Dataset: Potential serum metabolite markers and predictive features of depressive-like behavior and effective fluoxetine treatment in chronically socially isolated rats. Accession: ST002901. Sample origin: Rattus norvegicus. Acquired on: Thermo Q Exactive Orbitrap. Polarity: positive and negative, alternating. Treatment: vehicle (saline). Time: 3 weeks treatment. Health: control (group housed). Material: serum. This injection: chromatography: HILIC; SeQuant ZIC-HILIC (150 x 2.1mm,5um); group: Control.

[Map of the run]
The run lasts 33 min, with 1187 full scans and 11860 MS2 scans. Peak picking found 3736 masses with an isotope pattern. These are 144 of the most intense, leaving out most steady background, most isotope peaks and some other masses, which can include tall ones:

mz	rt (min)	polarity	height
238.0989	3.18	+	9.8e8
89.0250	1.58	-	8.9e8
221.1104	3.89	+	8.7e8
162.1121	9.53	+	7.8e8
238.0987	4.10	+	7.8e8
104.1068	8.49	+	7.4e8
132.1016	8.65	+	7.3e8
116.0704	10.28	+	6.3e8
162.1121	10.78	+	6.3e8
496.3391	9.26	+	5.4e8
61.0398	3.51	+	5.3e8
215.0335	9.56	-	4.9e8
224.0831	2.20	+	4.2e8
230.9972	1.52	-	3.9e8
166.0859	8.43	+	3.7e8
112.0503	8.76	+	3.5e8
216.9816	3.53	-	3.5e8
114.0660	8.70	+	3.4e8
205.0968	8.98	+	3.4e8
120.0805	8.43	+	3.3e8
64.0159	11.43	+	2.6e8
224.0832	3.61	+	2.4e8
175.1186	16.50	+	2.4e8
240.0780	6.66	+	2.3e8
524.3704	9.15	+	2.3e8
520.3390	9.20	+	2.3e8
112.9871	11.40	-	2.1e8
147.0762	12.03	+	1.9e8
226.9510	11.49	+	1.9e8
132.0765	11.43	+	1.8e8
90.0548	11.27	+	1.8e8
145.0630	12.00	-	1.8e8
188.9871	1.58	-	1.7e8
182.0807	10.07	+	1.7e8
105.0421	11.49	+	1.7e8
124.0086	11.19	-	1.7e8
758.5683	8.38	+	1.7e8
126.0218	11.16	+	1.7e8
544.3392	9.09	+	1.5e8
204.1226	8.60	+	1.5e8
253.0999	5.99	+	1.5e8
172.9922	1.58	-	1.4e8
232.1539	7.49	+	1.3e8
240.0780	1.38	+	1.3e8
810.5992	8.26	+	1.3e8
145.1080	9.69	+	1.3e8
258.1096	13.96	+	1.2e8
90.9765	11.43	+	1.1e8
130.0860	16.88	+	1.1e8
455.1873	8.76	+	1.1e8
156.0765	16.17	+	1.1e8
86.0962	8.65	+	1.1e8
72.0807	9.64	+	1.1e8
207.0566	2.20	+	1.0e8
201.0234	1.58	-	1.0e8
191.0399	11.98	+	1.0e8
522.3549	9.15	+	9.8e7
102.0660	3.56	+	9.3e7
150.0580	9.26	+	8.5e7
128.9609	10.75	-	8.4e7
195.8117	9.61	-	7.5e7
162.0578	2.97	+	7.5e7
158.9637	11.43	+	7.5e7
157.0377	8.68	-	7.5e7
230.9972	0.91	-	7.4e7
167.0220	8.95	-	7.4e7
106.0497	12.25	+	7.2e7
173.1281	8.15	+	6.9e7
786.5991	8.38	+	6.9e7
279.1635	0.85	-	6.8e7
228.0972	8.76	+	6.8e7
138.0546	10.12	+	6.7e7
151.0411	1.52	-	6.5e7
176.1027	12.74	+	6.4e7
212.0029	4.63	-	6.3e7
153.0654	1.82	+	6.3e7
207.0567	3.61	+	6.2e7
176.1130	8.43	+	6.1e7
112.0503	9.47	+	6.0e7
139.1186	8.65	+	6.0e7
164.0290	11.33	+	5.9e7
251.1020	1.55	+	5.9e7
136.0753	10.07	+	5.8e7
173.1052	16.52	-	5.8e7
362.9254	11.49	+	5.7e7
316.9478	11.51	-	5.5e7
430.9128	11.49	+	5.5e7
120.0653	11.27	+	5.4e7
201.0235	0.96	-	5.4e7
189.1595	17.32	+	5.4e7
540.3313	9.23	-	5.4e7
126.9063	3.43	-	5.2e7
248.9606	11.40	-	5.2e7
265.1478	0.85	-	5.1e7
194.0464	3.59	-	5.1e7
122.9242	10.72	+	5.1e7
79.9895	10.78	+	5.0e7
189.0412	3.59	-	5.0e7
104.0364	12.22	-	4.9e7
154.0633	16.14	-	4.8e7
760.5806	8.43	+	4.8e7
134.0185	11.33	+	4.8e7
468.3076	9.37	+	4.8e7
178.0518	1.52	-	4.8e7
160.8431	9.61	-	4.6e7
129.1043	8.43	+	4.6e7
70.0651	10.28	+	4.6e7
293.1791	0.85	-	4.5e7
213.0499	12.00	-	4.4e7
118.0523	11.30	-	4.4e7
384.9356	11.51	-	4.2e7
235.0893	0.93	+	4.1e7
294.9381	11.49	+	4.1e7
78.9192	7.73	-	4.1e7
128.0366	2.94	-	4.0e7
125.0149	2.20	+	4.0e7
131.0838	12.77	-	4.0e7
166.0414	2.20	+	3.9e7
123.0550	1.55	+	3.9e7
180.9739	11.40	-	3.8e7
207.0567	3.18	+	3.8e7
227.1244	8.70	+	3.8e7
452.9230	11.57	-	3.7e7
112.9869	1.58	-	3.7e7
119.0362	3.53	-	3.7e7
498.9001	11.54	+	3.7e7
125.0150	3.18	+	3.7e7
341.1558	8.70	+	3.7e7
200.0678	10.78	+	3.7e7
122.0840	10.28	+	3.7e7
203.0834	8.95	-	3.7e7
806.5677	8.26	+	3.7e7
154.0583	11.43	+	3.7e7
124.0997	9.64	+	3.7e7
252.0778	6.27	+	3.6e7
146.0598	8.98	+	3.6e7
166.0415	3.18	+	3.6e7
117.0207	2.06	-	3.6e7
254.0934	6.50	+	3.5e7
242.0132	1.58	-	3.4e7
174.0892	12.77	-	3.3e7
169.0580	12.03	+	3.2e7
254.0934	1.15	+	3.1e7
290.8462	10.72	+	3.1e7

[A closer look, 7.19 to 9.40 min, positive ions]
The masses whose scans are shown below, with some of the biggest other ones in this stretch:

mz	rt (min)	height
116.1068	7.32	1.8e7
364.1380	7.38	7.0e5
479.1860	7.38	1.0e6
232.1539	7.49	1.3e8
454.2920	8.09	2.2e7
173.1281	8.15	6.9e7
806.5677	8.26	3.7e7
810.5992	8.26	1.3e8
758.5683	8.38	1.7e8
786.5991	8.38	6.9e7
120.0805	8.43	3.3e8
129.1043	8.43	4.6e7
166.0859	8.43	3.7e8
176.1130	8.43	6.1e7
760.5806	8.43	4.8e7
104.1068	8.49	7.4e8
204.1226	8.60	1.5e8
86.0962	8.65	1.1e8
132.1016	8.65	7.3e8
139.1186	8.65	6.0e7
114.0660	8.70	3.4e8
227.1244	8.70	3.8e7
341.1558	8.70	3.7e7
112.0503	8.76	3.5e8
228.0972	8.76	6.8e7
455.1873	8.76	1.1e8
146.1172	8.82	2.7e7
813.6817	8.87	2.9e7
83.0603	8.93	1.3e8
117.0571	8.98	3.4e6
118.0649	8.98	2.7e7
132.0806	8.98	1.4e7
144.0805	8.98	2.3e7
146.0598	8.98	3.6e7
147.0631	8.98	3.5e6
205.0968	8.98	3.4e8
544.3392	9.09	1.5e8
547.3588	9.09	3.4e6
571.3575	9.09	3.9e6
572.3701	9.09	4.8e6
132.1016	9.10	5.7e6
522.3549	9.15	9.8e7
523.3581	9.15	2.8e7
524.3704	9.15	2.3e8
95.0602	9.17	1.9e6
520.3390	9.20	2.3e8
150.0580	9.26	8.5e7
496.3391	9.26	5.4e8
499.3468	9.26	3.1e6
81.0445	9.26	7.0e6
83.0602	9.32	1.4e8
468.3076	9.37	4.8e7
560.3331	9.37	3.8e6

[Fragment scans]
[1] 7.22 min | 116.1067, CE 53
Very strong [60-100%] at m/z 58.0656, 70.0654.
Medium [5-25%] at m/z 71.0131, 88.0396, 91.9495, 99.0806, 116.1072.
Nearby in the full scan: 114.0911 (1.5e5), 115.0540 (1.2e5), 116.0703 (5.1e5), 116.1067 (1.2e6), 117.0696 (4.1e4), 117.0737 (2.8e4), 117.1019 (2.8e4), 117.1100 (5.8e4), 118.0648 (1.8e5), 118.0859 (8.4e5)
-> The ion is C6H14NO+. (p = 1.00).
Peak assignments:
  58.0656 C3H8N+
  70.0654 C4H8N+
  99.0806 C6H11O+
  116.1072 precursor

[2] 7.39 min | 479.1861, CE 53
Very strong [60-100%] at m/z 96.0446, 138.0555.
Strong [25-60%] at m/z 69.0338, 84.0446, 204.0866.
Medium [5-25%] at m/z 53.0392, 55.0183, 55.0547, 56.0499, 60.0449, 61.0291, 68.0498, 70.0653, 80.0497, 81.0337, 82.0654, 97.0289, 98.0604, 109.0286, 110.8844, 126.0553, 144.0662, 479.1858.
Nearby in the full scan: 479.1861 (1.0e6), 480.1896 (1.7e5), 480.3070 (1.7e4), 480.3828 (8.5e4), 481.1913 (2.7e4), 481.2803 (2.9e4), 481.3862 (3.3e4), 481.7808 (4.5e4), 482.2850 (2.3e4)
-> Tentative composition C19H31N2O12+. (p = 0.76). Class: Organooxygen compounds.
Peak assignments:
  53.0392 C4H5+
  55.0183 C3H3O+
  55.0547 C4H7+
  56.0499 C3H6N+
  60.0449 C2H6NO+
  61.0291 C2H5O2+
  68.0498 C4H6N+
  69.0338 C4H5O+
  70.0653 C4H8N+
  80.0497 C5H6N+
  81.0337 C5H5O+
  82.0654 C5H8N+
  84.0446 C4H6NO+
  96.0446 C5H6NO+
  97.0289 C5H5O2+
  98.0604 C5H8NO+
  109.0286 C6H5O2+
  126.0553 C6H8NO2+
  138.0555 C7H8NO2+
  144.0662 C6H10NO3+
  204.0866 C8H14NO5+
  479.1858 precursor
Ranked candidates for C19H32N2O13 [M+H-H2O]+:
  (NAG)(NAM)-None, CC(=O)NC1C(OC2C(CO)OC(O)C(NC(C)=O)C2OC(C)C(=O)O)OC(CO)C(O)C1O, p=7%
  beta-MurNAc-(1->4)-GlcpNAc, CC(=O)NC1C(O)OC(CO)C(OC2OC(CO)C(O)C(OC(C)C(=O)O)C2NC(C)=O)C1O, p=5%
  none of these, p=88%

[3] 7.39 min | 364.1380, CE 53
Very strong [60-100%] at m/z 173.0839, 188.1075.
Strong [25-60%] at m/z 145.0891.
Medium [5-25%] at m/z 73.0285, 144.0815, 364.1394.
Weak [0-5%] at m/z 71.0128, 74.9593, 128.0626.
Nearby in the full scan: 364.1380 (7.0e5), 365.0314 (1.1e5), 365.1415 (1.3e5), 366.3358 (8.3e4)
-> Level 4: C18H22NO7+.
Peak assignments:
  73.0285 C3H5O2+
  144.0815 C10H10N+
  145.0891 C10H11N+•
  173.0839 C11H11NO+•
  188.1075 C12H14NO+
  364.1394 precursor

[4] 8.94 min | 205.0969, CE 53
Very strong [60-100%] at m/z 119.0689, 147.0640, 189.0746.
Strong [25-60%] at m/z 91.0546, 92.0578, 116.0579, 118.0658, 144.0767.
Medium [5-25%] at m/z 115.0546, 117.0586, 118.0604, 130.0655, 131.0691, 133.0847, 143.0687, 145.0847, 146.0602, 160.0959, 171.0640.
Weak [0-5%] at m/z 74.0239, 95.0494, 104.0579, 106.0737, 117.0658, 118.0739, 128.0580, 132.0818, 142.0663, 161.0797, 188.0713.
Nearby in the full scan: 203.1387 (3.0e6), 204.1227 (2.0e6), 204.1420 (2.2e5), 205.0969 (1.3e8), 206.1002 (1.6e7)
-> The ion is C11H13N2O2+. Much of the strong signal is not assigned to this ion.

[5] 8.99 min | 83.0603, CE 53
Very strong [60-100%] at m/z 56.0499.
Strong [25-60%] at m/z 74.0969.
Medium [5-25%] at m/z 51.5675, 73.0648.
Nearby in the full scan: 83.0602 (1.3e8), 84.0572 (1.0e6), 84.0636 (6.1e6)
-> C4H7N2+; most likely C4H6N2 as [M+H]+. No structure assigned. (p = 0.77).
Peak assignments:
  56.0499 C3H6N+
Ranked candidates for C4H6N2 [M+H]+:
  Fomepizole, Cc1cn[nH]c1, p=41%
  1-Methylimidazole, Cn1ccnc1, p=13%
  4-methylimidazole, Cc1cnc[nH]1, p=6%
  none of these, p=40%

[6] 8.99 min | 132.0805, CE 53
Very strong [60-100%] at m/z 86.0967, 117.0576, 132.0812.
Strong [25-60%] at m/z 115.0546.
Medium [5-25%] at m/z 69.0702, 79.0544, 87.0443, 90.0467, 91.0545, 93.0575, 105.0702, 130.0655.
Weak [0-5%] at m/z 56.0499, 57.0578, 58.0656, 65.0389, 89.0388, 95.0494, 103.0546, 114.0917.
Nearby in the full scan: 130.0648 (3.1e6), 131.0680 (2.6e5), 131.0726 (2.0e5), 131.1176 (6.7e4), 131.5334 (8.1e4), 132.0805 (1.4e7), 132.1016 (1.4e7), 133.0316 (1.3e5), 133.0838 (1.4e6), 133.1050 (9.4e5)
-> The ion is C9H10N+. May be an in-source fragment. The spectrum may be mixed.

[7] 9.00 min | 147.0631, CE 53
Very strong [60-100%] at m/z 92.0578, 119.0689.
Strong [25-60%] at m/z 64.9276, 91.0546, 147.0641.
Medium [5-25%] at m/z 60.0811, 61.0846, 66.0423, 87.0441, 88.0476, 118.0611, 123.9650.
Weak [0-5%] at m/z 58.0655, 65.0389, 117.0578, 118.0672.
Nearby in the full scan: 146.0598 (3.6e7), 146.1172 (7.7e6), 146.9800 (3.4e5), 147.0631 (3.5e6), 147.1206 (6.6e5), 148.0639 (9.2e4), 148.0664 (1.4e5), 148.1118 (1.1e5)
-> Precursor loses CO to 119.0689.

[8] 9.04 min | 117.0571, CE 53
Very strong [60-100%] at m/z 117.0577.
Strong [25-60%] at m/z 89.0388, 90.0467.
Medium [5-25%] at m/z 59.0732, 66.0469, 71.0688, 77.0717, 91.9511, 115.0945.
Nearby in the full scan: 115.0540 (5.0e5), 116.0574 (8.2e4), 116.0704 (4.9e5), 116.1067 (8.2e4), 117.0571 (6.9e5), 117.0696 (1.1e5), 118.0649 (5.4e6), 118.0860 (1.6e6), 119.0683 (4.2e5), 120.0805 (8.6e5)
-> Precursor loses HCN to 90.0467.

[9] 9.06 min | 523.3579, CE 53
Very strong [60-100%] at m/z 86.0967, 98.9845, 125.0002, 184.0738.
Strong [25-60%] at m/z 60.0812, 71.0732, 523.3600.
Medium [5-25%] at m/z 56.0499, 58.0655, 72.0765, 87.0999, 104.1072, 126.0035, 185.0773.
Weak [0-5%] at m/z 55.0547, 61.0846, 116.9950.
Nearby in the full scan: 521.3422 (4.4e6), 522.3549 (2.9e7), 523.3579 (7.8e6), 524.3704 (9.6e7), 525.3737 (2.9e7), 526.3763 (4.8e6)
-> The ion is C26H53NO7P+. (p = 0.98) Class: Glycerophospholipids. The selected precursor is its M+1 isotope peak.

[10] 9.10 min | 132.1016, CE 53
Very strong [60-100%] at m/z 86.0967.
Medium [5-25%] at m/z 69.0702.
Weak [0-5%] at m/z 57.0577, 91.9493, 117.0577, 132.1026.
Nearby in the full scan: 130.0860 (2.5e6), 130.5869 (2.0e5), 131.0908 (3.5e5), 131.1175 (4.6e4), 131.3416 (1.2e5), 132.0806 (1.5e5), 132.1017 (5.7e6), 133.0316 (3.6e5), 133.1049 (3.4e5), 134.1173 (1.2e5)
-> Tentatively Isoleucine, CCC(C)C(N)C(=O)O or a related isomer (C6H13NO2, [M+H]+). (p = 0.53). Class: Carboxylic acids and derivatives.
Peak assignments:
  69.0702 C5H9+
  86.0967 C5H12N+
  132.1026 precursor
Ranked candidates for C6H13NO2 [M+H]+:
  Isoleucine, CCC(C)C(N)C(=O)O, p=26%
  Leucine, CC(C)CC(N)C(=O)O, p=9%
  Norleucine, CCCCC(N)C(=O)O, p=3%
  none of these, p=62%

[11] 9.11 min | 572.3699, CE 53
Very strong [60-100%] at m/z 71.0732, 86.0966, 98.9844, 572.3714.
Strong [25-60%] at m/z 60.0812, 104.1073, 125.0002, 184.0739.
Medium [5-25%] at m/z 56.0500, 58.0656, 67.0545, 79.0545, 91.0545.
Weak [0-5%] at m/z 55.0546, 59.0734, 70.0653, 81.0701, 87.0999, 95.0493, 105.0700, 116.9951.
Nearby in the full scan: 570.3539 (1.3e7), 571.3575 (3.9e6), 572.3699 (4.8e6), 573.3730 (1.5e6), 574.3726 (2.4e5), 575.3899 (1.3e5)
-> Probably LPC 20:1, C28H56NO7P, as [M+Na]+. Another ion of the same compound would help confirm this. (p = 0.88).
Peak assignments:
  56.0500 C3H6N+
  58.0656 C3H8N+
  60.0812 C3H10N+
  67.0545 C5H7+
  79.0545 C6H7+
  86.0966 C5H12N+
  91.0545 C7H7+
  95.0493 C6H7O+
  104.1073 C5H14NO+
  572.3714 precursor

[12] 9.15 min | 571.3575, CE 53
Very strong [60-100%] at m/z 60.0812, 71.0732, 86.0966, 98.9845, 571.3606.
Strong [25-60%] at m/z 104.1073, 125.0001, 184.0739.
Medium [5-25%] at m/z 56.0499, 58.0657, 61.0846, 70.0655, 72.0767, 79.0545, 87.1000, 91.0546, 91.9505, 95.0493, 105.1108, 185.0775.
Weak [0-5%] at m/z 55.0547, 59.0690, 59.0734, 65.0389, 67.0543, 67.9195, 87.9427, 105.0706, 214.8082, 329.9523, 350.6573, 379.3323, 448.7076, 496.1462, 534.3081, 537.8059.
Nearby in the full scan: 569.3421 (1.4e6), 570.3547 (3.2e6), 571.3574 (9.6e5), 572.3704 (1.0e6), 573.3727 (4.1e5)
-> C30H53NO7P+; most likely C30H52NO7P as [M+H]+. No structure assigned. The selected precursor is its M+1 isotope peak. (p = 0.84)

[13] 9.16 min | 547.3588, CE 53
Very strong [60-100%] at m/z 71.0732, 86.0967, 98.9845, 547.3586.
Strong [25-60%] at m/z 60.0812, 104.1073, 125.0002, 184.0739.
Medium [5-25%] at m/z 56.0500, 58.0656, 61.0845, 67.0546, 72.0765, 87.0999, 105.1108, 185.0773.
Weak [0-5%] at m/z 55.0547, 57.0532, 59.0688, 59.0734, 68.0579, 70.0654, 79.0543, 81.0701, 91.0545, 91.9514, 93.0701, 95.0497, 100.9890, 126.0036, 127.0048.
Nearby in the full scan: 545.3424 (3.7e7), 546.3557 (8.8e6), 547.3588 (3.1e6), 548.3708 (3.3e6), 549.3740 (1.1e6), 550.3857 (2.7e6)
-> No confident match or formula.

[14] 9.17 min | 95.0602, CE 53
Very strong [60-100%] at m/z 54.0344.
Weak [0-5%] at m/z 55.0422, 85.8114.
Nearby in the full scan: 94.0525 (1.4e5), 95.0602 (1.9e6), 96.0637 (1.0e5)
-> The ion is C5H7N2+. (p = 0.96).
Peak assignments:
  54.0344 C3H4N+

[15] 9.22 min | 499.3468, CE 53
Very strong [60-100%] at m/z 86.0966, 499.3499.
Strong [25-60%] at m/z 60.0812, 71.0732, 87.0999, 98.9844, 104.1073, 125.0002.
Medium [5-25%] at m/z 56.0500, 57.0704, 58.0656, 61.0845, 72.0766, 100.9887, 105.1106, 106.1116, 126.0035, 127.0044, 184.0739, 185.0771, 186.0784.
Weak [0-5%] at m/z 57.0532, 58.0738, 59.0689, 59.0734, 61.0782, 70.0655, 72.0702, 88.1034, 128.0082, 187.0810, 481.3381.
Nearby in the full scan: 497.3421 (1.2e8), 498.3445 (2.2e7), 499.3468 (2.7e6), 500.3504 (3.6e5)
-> Unassigned.

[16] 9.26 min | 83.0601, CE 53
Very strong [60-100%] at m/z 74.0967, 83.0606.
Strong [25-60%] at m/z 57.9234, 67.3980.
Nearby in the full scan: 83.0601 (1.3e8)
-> The ion is C4H7N2+. This scan alone may not settle the call. Much of the strong signal is not assigned to this ion.

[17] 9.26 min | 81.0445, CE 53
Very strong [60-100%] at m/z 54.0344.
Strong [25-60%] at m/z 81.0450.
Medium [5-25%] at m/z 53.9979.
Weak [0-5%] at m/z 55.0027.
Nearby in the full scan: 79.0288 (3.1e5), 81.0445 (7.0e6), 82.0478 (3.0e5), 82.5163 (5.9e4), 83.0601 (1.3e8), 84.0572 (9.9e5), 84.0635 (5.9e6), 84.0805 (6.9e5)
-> C4H5N2+; most likely C4H4N2 as [M+H]+. No structure assigned. (p = 0.90).
Peak assignments:
  54.0344 C3H4N+
  81.0450 precursor

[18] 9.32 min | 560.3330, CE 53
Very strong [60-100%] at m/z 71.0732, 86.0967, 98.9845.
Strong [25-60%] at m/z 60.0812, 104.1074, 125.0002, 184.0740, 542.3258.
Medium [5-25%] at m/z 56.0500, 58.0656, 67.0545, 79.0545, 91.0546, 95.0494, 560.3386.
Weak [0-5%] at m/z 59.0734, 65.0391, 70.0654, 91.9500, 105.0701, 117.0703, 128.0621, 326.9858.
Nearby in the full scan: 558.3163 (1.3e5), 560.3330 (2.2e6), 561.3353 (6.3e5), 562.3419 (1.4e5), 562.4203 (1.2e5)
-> C28H51NO8P+; most likely C28H50NO8P as [M+H]+. No structure assigned. (p = 0.74). Class: Glycerophospholipids.
Peak assignments:
  56.0500 C3H6N+
  58.0656 C3H8N+
  60.0812 C3H10N+
  67.0545 C5H7+
  79.0545 C6H7+
  86.0967 C5H12N+
  91.0546 C7H7+
  95.0494 C6H7O+
  98.9845 H4O4P+
  104.1074 C5H14NO+
  125.0002 C2H6O4P+
  184.0740 C5H15NO4P+
  542.3258 C28H49NO7P+
  560.3386 precursor

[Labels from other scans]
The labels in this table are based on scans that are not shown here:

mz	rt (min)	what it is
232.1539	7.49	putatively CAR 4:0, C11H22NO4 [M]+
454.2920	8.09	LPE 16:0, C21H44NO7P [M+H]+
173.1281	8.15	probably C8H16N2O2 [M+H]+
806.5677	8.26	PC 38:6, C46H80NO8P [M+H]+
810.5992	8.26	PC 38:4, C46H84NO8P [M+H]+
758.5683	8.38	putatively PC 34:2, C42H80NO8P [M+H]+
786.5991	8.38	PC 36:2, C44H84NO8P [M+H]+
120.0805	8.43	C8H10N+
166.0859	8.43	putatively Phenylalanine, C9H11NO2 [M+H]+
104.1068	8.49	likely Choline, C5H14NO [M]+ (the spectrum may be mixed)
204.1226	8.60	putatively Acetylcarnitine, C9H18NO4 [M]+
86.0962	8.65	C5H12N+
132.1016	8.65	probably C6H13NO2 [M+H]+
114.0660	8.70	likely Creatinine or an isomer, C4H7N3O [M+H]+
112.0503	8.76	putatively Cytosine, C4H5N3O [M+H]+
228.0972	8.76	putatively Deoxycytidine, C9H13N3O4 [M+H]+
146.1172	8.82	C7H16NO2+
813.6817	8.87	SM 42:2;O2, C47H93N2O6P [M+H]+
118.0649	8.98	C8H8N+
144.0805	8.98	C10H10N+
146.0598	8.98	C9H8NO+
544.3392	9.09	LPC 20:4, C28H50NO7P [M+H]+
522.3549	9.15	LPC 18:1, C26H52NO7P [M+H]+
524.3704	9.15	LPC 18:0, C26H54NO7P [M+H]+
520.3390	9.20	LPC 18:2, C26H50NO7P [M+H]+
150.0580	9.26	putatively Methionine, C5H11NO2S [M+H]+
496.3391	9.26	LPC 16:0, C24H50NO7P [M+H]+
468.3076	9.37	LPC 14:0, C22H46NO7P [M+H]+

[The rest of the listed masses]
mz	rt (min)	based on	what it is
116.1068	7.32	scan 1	C6H14NO+
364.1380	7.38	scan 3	C18H22NO7+
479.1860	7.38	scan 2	tentatively C19H31N2O12+
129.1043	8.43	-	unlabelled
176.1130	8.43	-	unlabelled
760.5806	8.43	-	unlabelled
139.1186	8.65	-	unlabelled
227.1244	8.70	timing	probably [2M+H]+ of the molecule that gives 114.0660 (likely Creatinine or an isomer)
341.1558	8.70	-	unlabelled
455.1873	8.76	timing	probably [2M+H]+ of the molecule that gives 228.0972 (putatively Deoxycytidine)
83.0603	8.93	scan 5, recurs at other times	probably C4H6N2 [M+H]+ (perhaps background, or a peak's tail)
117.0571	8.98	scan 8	unlabelled
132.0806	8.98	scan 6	probably C9H10N+ (the spectrum may be mixed)
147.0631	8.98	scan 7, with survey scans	probably an isotope peak of 146.0598
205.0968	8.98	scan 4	probably C11H13N2O2+ (the spectrum may be mixed)
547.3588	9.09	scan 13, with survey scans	probably an isotope peak of 546.3547
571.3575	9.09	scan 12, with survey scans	probably an isotope peak of 570.3541
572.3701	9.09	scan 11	likely LPC 20:1, C28H56NO7P [M+Na]+
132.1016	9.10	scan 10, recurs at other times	tentatively Isoleucine or an isomer, C6H13NO2 [M+H]+ (perhaps background, or a peak's tail)
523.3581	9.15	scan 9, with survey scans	probably an isotope peak of 522.3549
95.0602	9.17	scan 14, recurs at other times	C5H7N2+ (perhaps background, or a peak's tail)
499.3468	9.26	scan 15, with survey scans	probably an isotope peak of 496.3391
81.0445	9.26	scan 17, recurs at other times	probably C4H4N2 [M+H]+ (perhaps background, or a peak's tail)
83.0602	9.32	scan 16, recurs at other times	probably C4H7N2+ (the spectrum may be mixed) (perhaps background, or a peak's tail)
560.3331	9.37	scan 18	probably C28H50NO8P [M+H]+

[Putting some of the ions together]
- At 8.70 min, 2 masses probably come from one molecule, likely Creatinine or an isomer (C4H7N3O): 114.0660 [M+H]+ and 227.1244 [2M+H]+.
- At 8.76 min, 2 masses probably come from one molecule, putatively Deoxycytidine (C9H13N3O4): 228.0972 [M+H]+ and 455.1873 [2M+H]+.